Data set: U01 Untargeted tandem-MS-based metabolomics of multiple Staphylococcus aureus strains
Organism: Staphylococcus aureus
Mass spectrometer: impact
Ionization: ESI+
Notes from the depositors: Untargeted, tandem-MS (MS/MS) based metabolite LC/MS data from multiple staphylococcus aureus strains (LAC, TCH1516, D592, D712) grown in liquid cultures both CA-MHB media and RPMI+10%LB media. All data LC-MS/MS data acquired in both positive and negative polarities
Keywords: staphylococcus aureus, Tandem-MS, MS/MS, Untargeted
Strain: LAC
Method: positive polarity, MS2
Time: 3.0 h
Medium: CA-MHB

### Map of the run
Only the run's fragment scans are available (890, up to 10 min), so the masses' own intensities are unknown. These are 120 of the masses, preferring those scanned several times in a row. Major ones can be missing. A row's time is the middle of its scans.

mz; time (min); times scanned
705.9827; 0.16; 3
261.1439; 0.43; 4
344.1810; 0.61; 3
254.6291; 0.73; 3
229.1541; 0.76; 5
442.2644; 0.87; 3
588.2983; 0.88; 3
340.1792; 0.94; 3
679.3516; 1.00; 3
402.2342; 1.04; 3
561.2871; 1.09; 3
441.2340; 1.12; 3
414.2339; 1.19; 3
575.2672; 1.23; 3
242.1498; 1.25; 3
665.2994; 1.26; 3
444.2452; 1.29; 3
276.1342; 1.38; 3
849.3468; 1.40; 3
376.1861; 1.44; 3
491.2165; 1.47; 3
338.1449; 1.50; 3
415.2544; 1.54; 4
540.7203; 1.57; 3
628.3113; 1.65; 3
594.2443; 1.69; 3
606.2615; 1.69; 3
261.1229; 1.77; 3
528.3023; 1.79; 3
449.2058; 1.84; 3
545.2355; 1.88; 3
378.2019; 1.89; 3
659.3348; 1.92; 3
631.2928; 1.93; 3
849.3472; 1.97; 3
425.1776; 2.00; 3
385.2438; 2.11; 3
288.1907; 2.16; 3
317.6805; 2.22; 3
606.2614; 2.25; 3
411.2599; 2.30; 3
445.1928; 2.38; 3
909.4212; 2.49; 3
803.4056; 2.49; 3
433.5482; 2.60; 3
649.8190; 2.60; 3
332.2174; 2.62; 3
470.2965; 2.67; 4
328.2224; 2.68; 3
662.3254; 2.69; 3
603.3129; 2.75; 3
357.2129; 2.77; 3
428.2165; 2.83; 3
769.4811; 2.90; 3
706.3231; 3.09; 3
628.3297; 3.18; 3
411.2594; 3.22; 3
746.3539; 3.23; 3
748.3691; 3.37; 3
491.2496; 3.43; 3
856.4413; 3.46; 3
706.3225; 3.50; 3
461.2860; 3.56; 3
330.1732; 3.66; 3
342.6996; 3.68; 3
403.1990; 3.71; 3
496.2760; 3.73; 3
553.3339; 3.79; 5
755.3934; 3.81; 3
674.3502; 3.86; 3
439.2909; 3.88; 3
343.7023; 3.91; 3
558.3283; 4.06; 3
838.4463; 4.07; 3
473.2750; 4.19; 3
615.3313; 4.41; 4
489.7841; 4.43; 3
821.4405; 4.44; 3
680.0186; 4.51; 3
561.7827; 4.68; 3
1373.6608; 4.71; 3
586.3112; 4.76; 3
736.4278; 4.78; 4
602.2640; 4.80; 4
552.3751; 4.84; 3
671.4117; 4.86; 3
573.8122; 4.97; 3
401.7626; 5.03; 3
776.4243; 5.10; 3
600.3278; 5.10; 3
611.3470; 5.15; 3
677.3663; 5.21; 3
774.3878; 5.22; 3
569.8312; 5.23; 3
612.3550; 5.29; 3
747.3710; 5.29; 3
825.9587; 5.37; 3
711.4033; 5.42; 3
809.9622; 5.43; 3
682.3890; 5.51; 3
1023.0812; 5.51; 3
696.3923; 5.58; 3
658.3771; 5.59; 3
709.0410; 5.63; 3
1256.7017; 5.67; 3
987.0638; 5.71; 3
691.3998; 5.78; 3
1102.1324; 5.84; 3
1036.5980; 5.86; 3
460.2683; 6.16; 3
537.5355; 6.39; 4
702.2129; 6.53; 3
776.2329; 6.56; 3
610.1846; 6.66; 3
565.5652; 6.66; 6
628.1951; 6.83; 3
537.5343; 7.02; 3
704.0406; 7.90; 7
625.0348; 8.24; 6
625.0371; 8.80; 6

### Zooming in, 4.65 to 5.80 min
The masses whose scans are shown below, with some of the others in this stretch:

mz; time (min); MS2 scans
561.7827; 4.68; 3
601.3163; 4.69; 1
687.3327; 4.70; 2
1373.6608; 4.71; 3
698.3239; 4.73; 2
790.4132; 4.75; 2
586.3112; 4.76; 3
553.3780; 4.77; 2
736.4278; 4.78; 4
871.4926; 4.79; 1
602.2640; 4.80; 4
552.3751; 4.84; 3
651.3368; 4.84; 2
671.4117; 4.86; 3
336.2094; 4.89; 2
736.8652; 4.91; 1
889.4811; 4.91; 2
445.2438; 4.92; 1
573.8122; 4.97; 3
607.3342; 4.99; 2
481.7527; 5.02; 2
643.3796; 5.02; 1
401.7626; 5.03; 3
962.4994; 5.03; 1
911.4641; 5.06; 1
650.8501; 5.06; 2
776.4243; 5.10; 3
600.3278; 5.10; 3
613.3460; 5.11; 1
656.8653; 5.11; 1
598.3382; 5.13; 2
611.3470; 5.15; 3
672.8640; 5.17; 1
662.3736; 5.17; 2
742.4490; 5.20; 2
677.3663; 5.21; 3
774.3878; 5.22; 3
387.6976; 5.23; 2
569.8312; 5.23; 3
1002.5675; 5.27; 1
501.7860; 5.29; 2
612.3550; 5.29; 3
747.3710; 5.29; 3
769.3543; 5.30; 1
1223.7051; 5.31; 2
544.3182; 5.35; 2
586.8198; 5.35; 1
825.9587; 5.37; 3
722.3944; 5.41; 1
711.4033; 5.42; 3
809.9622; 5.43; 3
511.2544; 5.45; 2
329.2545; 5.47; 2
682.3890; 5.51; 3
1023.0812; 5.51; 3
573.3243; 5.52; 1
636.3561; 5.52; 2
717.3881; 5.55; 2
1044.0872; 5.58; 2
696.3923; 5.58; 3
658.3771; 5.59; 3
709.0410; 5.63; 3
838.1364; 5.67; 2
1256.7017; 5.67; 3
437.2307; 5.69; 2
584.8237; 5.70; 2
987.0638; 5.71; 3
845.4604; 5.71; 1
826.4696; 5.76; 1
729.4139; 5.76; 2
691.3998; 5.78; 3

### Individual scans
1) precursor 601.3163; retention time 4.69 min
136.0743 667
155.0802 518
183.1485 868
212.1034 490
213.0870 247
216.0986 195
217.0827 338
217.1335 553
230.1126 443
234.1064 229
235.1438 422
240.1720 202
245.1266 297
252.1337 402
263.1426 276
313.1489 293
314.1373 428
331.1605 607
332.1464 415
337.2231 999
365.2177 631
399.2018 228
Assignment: No confident formula. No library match.

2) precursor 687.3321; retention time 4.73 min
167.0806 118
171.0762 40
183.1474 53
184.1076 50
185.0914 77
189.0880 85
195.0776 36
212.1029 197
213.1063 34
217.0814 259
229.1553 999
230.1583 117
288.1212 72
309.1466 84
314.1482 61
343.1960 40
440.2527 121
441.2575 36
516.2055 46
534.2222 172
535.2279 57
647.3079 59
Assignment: No confident formula. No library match.

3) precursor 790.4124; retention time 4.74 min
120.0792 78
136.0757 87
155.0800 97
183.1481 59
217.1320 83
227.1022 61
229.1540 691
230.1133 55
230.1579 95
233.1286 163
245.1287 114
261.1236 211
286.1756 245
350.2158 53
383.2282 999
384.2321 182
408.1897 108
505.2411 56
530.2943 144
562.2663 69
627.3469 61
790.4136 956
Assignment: Likely CCC(C)C(NC(=O)C1CCCN1C(=O)CNC(=O)C1CCCN1C(=O)C(Cc1ccccc1)NC(=O)C1CCCN1C(=O)C(N)Cc1ccc(O)cc1)C(=O)O or a close isomer (C41H55N7O9, [M+H]+).
Fragment ions:
120.0792 C8H10N+
136.0757 C8H10NO+
155.0800 C7H11N2O2+
183.1481 C10H19N2O+
217.1320 C13H17N2O+
229.1540 C11H21N2O3+
233.1286 C13H17N2O2+
245.1287 C14H17N2O2+
261.1236 C14H17N2O3+
562.2663 C30H36N5O6+
790.4136 C41H56N7O9+ precursor

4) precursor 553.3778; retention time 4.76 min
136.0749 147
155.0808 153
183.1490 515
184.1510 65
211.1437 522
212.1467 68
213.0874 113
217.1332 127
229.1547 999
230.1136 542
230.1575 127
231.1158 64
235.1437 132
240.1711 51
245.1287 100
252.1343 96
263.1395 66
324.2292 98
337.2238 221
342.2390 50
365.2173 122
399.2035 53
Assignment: C28H50N5O6+; most likely C28H49N5O6 as [M+H]+. No structure assigned. The selected precursor is its M+1 isotope peak.

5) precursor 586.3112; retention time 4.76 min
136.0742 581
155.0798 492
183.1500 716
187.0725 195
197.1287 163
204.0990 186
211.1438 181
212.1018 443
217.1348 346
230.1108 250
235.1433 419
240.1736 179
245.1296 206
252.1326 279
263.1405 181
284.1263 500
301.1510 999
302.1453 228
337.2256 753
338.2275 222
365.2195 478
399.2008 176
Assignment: Tentative composition C26H44N5O10+. This spectrum alone may not be enough to confirm it.
Fragment ions:
136.0742 C8H10NO+
155.0798 C7H11N2O2+
197.1287 C10H17N2O2+
211.1438 C11H19N2O2+
212.1018 C9H14N3O3+
230.1108 C9H16N3O4+
235.1433 C13H19N2O2+
240.1736 C17H22N+
245.1296 C19H17+
252.1326 C12H18N3O3+
263.1405 C19H19O+
284.1263 C17H18NO3+
399.2008 C20H31O8+

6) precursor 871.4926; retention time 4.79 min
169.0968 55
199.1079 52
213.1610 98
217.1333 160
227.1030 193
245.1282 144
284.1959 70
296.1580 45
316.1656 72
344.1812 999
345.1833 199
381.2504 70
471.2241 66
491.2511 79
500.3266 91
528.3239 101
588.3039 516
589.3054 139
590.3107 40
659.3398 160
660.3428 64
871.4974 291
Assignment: C43H67N8O11+; most likely C43H66N8O11 as [M+H]+. No structure assigned.
Fragment ions:
169.0968 C8H13N2O2+
199.1079 C9H15N2O3+
213.1610 C16H21+
217.1333 C13H17N2O+
245.1282 C14H17N2O2+
284.1959 C14H26N3O3+
871.4974 C43H67N8O11+ precursor

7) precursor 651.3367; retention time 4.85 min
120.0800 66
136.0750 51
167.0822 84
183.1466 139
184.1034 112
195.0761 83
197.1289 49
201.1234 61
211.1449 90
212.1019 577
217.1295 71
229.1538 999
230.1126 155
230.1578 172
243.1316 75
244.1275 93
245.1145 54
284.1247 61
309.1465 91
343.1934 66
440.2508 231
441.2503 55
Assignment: C30H47N6O10+; most likely C30H46N6O10 as [M+H]+. No structure assigned. This scan alone may not settle the call.
Fragment ions:
120.0800 C8H10N+
136.0750 C8H10NO+
195.0761 C9H11N2O3+
197.1289 C10H17N2O2+
201.1234 C9H17N2O3+
211.1449 C11H19N2O2+
212.1019 C9H14N3O3+
217.1295 C8H17N4O3+
229.1538 C11H21N2O3+
230.1126 C9H16N3O4+
243.1316 C11H19N2O4+
244.1275 C10H18N3O4+

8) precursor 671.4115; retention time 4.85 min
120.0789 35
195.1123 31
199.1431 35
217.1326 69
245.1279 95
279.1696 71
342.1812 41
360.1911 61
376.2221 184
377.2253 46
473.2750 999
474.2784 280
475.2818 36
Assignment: Tentatively CC(C)CC(NC(=O)C(Cc1ccccc1)NC(=O)C1CCCN1C(=O)C1CCCN1C(=O)C(NC(=O)C(N)C(C)C)C(C)C)C(=O)O or a related isomer (C35H54N6O7, [M+H]+). Likely class: Polypeptides.
Fragment ions:
217.1326 C13H17N2O+
245.1279 C14H17N2O2+
279.1696 C15H23N2O3+
473.2750 C25H37N4O5+

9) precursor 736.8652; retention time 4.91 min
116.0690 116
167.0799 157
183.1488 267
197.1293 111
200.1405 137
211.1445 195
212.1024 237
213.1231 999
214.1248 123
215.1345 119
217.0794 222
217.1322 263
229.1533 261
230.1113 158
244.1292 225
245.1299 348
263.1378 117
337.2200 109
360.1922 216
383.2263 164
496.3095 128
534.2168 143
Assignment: Fragments with one fitting formula: 116.0690 C5H10NO2+. No confident formula. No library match.

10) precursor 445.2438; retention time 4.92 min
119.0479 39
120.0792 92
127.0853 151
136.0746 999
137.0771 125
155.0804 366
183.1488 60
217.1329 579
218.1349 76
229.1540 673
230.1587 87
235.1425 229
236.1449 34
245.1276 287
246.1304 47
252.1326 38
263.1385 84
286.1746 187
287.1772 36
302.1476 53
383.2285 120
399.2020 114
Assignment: Losses from the precursor: C2H6O to 399.2020. Tentative formulas, best first: C23H33N4O5+ 0.08. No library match.

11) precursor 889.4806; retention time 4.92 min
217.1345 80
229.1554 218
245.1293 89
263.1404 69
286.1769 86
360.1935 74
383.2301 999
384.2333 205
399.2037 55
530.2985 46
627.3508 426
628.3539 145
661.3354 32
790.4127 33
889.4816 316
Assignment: Tentatively CCC(C)C(NC(=O)C1CCCN1C(=O)CNC(=O)C1CCCN1C(=O)C(Cc1ccccc1)NC(=O)C1CCCN1C(=O)C(Cc1ccc(O)cc1)NC(=O)C(N)C(C)C)C(=O)O or a related isomer (C46H64N8O10, [M+H]+). Likely class: Carboxylic acids and derivatives.
Ranked candidates for C46H64N8O10 [M+H]+:
CCC(C)C(NC(=O)C1CCCN1C(=O)CNC(=O)C1CCCN1C(=O)C(Cc1ccccc1)NC(=O)C1CCCN1C(=O)C(Cc1ccc(O)cc1)NC(=O)C(N)C(C)C)C(=O)O: 0.38
none of these: 0.62

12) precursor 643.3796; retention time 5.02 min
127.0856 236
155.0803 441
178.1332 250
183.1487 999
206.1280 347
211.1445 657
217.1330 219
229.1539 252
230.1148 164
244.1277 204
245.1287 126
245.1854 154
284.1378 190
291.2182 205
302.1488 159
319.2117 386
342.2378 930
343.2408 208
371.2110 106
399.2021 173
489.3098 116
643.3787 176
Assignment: C33H51N6O7+; most likely C33H50N6O7 as [M+H]+. No structure assigned. Likely class: Polypeptides.
Fragment ions:
127.0856 C6H11N2O+
155.0803 C7H11N2O2+
178.1332 C10H16N3+
183.1487 C10H19N2O+
206.1280 C11H16N3O+
211.1445 C11H19N2O2+
217.1330 C13H17N2O+
229.1539 C11H21N2O3+
244.1277 C10H18N3O4+
245.1287 C14H17N2O2+
245.1854 C12H25N2O3+
284.1378 C16H18N3O2+
302.1488 C16H20N3O3+
342.2378 C17H32N3O4+
399.2021 C21H27N4O4+
489.3098 C31H41N2O3+
643.3787 C33H51N6O7+ precursor
Ranked candidates for C33H50N6O7 [M+H]+:
CCC(C)C(NC(=O)C(NC(=O)C1CCCN1C(=O)C(Cc1ccccc1)NC(=O)C1CCCN1C(=O)CN)C(C)CC)C(=O)O: 0.09
CCC(C)C(NC(=O)C1CCCN1C(=O)C(Cc1ccccc1)NC(=O)C1CCCN1C(=O)CN)C(=O)NC(CC(C)C)C(=O)O: 0.03
none of these: 0.88

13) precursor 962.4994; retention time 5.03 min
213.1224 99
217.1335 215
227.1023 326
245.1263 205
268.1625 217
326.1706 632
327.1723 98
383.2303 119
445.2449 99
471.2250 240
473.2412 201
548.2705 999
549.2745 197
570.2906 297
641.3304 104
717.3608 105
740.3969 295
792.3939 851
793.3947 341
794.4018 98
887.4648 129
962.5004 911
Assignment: C48H68N9O12+; most likely C48H67N9O12 as [M+H]+. No structure assigned. Likely class: Carboxylic acids and derivatives.
Fragment ions:
213.1224 C10H17N2O3+
217.1335 C13H17N2O+
887.4648 C46H63N8O10+ (C2H5NO2 lost)
962.5004 C48H68N9O12+ precursor
Ranked candidates for C48H67N9O12 [M+H]+:
CC(NC(=O)C(N)C(C)C)C(=O)N1CCCC1C(=O)NC(Cc1ccccc1)C(=O)N1CCCC1C(=O)NC(CCC(=O)O)C(=O)NC(C(=O)NC(Cc1ccccc1)C(=O)NCC(=O)O)C(C)C (in silico): 0.14
none of these: 0.86

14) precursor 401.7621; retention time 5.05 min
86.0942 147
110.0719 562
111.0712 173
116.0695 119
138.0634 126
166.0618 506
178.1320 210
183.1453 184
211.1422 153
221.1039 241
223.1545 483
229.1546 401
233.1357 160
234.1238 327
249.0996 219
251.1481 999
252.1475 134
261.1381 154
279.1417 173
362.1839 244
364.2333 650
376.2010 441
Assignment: Fragments with one fitting formula: 116.0695 C5H10NO2+. No confident formula. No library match.

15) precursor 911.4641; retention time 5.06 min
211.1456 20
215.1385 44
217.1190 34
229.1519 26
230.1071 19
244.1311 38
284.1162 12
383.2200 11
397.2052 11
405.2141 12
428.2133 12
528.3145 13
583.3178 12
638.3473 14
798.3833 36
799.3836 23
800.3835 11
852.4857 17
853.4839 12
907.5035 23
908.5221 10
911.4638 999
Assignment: C46H64N8NaO10+; most likely C46H64N8O10 as [M+Na]+. No structure assigned. Likely class: Carboxylic acids and derivatives. This ion alone may not settle the call.

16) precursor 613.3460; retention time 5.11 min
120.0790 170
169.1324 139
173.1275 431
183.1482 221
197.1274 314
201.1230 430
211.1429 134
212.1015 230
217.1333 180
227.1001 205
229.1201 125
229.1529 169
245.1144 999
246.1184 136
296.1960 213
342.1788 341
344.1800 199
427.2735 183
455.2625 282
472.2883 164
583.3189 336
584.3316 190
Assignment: Tentative composition C29H49N4O10+.
Fragment ions:
120.0790 C8H10N+
169.1324 C9H17N2O+
173.1275 C8H17N2O2+
183.1482 C10H19N2O+
197.1274 C10H17N2O2+
201.1230 C9H17N2O3+
211.1429 C11H19N2O2+
212.1015 C9H14N3O3+
217.1333 C13H17N2O+
227.1001 C10H15N2O4+
229.1201 C15H17O2+
229.1529 C11H21N2O3+
296.1960 C15H26N3O3+
344.1800 C15H26N3O6+
427.2735 C17H39N4O8+
455.2625 C24H39O8+

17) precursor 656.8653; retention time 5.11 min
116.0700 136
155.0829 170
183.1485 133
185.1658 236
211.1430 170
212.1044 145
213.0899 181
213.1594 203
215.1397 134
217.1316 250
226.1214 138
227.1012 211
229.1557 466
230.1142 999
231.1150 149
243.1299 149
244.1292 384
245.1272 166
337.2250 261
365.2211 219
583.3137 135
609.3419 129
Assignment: Fragments with one fitting formula: 116.0700 C5H10NO2+. No confident formula. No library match.

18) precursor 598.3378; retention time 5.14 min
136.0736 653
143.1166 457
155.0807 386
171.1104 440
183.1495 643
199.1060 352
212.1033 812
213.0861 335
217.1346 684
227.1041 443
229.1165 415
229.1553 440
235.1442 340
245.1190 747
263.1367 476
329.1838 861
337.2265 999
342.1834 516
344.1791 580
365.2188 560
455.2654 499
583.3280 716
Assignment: No confident formula. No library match.

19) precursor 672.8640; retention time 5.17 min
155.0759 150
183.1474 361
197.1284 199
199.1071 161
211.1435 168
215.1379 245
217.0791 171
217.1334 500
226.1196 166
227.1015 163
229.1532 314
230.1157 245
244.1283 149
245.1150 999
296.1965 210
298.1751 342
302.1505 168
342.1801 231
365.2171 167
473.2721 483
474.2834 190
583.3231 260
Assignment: No confident formula. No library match.

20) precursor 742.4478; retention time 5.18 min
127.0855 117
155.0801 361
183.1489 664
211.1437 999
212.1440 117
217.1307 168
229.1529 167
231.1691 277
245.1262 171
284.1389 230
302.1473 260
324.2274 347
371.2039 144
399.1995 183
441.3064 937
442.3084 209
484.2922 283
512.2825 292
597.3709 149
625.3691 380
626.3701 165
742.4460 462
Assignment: Tentatively CCC(C)C(NC(=O)C(NC(=O)C1CCCN1C(=O)C(Cc1ccccc1)NC(=O)C1CCCN1C(=O)CN)C(C)CC)C(=O)NC(C(=O)O)C(C)C or a related isomer (C38H59N7O8, [M+H]+). Likely class: Polypeptides.
Fragment ions:
127.0855 C6H11N2O+
155.0801 C7H11N2O2+
183.1489 C10H19N2O+
211.1437 C11H19N2O2+
229.1529 C11H21N2O3+
231.1691 C11H23N2O3+
245.1262 C14H17N2O2+
284.1389 C16H18N3O2+
302.1473 C16H20N3O3+
324.2274 C17H30N3O3+
742.4460 C38H60N7O8+ precursor
Ranked candidates for C38H59N7O8 [M+H]+:
CCC(C)C(NC(=O)C(NC(=O)C1CCCN1C(=O)C(Cc1ccccc1)NC(=O)C1CCCN1C(=O)CN)C(C)CC)C(=O)NC(C(=O)O)C(C)C: 0.42
CCC(C)C(NC(=O)C1CCCN1C(=O)C(Cc1ccccc1)NC(=O)C1CCCN1C(=O)CN)C(=O)NC(CC(C)C)C(=O)NC(C(=O)O)C(C)C: 0.12
none of these: 0.46

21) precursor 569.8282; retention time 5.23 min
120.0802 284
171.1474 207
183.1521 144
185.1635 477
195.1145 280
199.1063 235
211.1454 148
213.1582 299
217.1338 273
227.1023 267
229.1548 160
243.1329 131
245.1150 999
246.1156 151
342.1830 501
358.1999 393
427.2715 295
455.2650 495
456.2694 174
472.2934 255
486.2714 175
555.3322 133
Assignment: Fragments with one fitting formula: 120.0802 C8H10N+. Commonly read as 120.0802 (phenylalanine immonium), though other structures fit. No confident formula. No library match.

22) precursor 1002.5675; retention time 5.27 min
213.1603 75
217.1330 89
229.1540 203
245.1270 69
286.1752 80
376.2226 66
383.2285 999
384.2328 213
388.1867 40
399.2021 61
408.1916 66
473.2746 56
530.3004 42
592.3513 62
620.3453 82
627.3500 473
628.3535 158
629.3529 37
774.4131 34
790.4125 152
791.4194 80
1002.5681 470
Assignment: C52H76N9O11+; most likely C52H75N9O11 as [M+H]+. No structure assigned.
Fragment ions:
213.1603 C11H21N2O2+
217.1330 C13H17N2O+
229.1540 C11H21N2O3+
245.1270 C14H17N2O2+
1002.5681 C52H76N9O11+ precursor

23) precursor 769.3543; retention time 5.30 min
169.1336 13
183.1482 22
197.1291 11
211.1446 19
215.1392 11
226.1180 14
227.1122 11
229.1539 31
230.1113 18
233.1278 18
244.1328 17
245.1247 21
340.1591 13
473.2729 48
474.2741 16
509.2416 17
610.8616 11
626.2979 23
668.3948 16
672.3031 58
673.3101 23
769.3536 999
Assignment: C39H50N6NaO9+; most likely C39H50N6O9 as [M+Na]+. No structure assigned. Likely class: Polypeptides. This ion alone may not settle the call.
Fragment ions:
169.1336 C9H17N2O+
183.1482 C10H19N2O+
244.1328 C15H18NO2+
672.3031 C36H42N5O8+ (C3H8NNaO lost)
769.3536 C39H50N6NaO9+ precursor

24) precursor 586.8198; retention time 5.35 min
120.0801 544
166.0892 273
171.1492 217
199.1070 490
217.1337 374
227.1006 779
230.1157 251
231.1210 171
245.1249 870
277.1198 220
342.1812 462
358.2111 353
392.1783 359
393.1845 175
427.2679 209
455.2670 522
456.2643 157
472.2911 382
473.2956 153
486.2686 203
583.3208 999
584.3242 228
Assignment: Fragments with one fitting formula: 120.0801 C8H10N+. Commonly read as 120.0801 (phenylalanine immonium), though other structures fit. No confident formula. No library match.

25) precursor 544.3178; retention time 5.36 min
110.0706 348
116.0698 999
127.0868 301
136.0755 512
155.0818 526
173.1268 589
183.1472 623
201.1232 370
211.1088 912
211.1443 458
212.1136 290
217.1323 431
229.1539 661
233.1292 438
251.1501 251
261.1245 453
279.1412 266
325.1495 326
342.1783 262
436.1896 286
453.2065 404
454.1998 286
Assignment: Fragments with one fitting formula: 127.0868 C6H11N2O+, 116.0698 C5H10NO2+. No confident formula. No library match.

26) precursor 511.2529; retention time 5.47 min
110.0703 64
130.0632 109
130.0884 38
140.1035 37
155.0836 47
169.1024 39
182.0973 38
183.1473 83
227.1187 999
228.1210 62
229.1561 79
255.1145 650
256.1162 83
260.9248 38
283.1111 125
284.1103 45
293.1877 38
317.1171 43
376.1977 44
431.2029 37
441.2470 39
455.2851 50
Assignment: C27H35N4O6+; most likely C27H34N4O6 as [M+H]+. No structure assigned.
Fragment ions:
110.0703 C5H8N3+
130.0632 C9H8N+
155.0836 C12H11+
183.1473 C10H19N2O+
227.1187 C14H15N2O+
255.1145 C20H15+
284.1103 C13H18NO6+
317.1171 C21H17O3+

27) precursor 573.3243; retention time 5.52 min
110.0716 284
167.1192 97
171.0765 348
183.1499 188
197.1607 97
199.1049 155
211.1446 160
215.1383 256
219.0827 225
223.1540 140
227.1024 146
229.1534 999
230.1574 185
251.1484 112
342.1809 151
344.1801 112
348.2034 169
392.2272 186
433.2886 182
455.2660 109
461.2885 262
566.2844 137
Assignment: Tentative composition C25H45N6O9+.
Fragment ions:
110.0716 C5H8N3+
171.0765 C7H11N2O3+
183.1499 C10H19N2O+
211.1446 C11H19N2O2+
215.1383 C10H19N2O3+
229.1534 C11H21N2O3+
344.1801 C15H26N3O6+
455.2660 C18H39N4O9+

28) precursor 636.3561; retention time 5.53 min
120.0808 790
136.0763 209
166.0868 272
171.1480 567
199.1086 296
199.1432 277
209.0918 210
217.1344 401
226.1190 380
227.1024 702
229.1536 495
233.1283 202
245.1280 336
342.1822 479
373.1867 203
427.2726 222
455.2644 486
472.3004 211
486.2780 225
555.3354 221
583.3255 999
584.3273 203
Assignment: Fragments with one fitting formula: 120.0808 C8H10N+. Commonly read as 120.0808 (phenylalanine immonium), though other structures fit. No confident formula. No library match.

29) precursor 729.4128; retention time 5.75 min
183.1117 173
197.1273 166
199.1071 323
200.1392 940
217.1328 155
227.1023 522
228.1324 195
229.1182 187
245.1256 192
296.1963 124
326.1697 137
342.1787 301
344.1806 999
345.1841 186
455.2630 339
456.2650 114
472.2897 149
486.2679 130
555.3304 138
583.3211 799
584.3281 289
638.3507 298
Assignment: Losses from the precursor: C3H9NO2 to 638.3507. No confident formula. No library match.

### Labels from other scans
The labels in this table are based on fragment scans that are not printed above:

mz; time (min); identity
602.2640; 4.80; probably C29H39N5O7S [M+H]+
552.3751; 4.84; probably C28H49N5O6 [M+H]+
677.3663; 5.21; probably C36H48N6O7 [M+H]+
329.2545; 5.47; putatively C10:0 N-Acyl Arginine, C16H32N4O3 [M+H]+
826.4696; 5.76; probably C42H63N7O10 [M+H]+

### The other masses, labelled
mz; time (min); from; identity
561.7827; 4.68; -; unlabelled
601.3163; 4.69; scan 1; unlabelled
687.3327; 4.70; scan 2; unlabelled
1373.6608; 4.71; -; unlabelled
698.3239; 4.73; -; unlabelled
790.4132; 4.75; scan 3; likely CCC(C)C(NC(=O)C1CCCN1C(=O)CNC(=O)C1CCCN1C(=O)C(Cc1ccccc1)NC(=O)C1CCCN1C(=O)C(N)Cc1ccc(O)cc1)C(=O)O or an isomer, C41H55N7O9 [M+H]+
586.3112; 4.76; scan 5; tentatively C26H44N5O10+
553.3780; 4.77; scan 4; perhaps an isotope peak of C28H50N5O6+
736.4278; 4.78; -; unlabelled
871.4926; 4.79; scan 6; probably C43H66N8O11 [M+H]+
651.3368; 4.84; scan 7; probably C30H46N6O10 [M+H]+
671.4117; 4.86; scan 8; tentatively CC(C)CC(NC(=O)C(Cc1ccccc1)NC(=O)C1CCCN1C(=O)C1CCCN1C(=O)C(NC(=O)C(N)C(C)C)C(C)C)C(=O)O or an isomer, C35H54N6O7 [M+H]+
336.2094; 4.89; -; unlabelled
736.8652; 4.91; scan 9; unlabelled
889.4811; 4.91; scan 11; tentatively CCC(C)C(NC(=O)C1CCCN1C(=O)CNC(=O)C1CCCN1C(=O)C(Cc1ccccc1)NC(=O)C1CCCN1C(=O)C(Cc1ccc(O)cc1)NC(=O)C(N)C(C)C)C(=O)O or an isomer, C46H64N8O10 [M+H]+
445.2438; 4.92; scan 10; unlabelled
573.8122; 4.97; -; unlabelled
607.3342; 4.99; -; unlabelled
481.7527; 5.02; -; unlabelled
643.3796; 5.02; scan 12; probably C33H50N6O7 [M+H]+
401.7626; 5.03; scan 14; unlabelled
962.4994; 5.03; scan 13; probably C48H67N9O12 [M+H]+
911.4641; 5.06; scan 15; probably C46H64N8O10 [M+Na]+
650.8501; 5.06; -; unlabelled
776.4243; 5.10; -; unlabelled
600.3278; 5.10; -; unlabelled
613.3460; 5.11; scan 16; tentatively C29H49N4O10+
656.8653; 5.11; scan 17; unlabelled
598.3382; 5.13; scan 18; unlabelled
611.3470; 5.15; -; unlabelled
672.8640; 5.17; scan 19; unlabelled
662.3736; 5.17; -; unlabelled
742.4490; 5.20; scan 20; tentatively CCC(C)C(NC(=O)C(NC(=O)C1CCCN1C(=O)C(Cc1ccccc1)NC(=O)C1CCCN1C(=O)CN)C(C)CC)C(=O)NC(C(=O)O)C(C)C or an isomer, C38H59N7O8 [M+H]+
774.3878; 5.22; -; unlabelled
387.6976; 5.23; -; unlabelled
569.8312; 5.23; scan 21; unlabelled
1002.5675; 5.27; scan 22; probably C52H75N9O11 [M+H]+
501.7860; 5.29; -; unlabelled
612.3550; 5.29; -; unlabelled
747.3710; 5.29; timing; probably [M+H]+ of the molecule that gives 769.3543 (C39H50N6O9)
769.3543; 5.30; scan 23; probably C39H50N6O9 [M+Na]+
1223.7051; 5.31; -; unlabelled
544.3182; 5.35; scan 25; unlabelled
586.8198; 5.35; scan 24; unlabelled
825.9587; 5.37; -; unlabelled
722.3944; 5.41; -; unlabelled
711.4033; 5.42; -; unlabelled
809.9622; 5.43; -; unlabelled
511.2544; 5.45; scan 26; probably C27H34N4O6 [M+H]+
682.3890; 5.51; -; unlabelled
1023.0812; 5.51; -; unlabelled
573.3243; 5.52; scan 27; tentatively C25H45N6O9+
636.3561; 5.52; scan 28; unlabelled
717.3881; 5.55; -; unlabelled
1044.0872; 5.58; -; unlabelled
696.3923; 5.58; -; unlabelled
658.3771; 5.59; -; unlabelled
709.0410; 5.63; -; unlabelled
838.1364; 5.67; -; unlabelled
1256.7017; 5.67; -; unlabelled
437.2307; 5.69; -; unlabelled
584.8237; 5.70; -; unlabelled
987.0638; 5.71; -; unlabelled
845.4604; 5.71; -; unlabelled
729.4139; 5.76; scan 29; unlabelled
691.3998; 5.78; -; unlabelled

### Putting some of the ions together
- At 5.30 min, 2 masses probably come from one molecule, C39H50N6O9: 769.3543 [M+Na]+ and 747.3710 [M+H]+.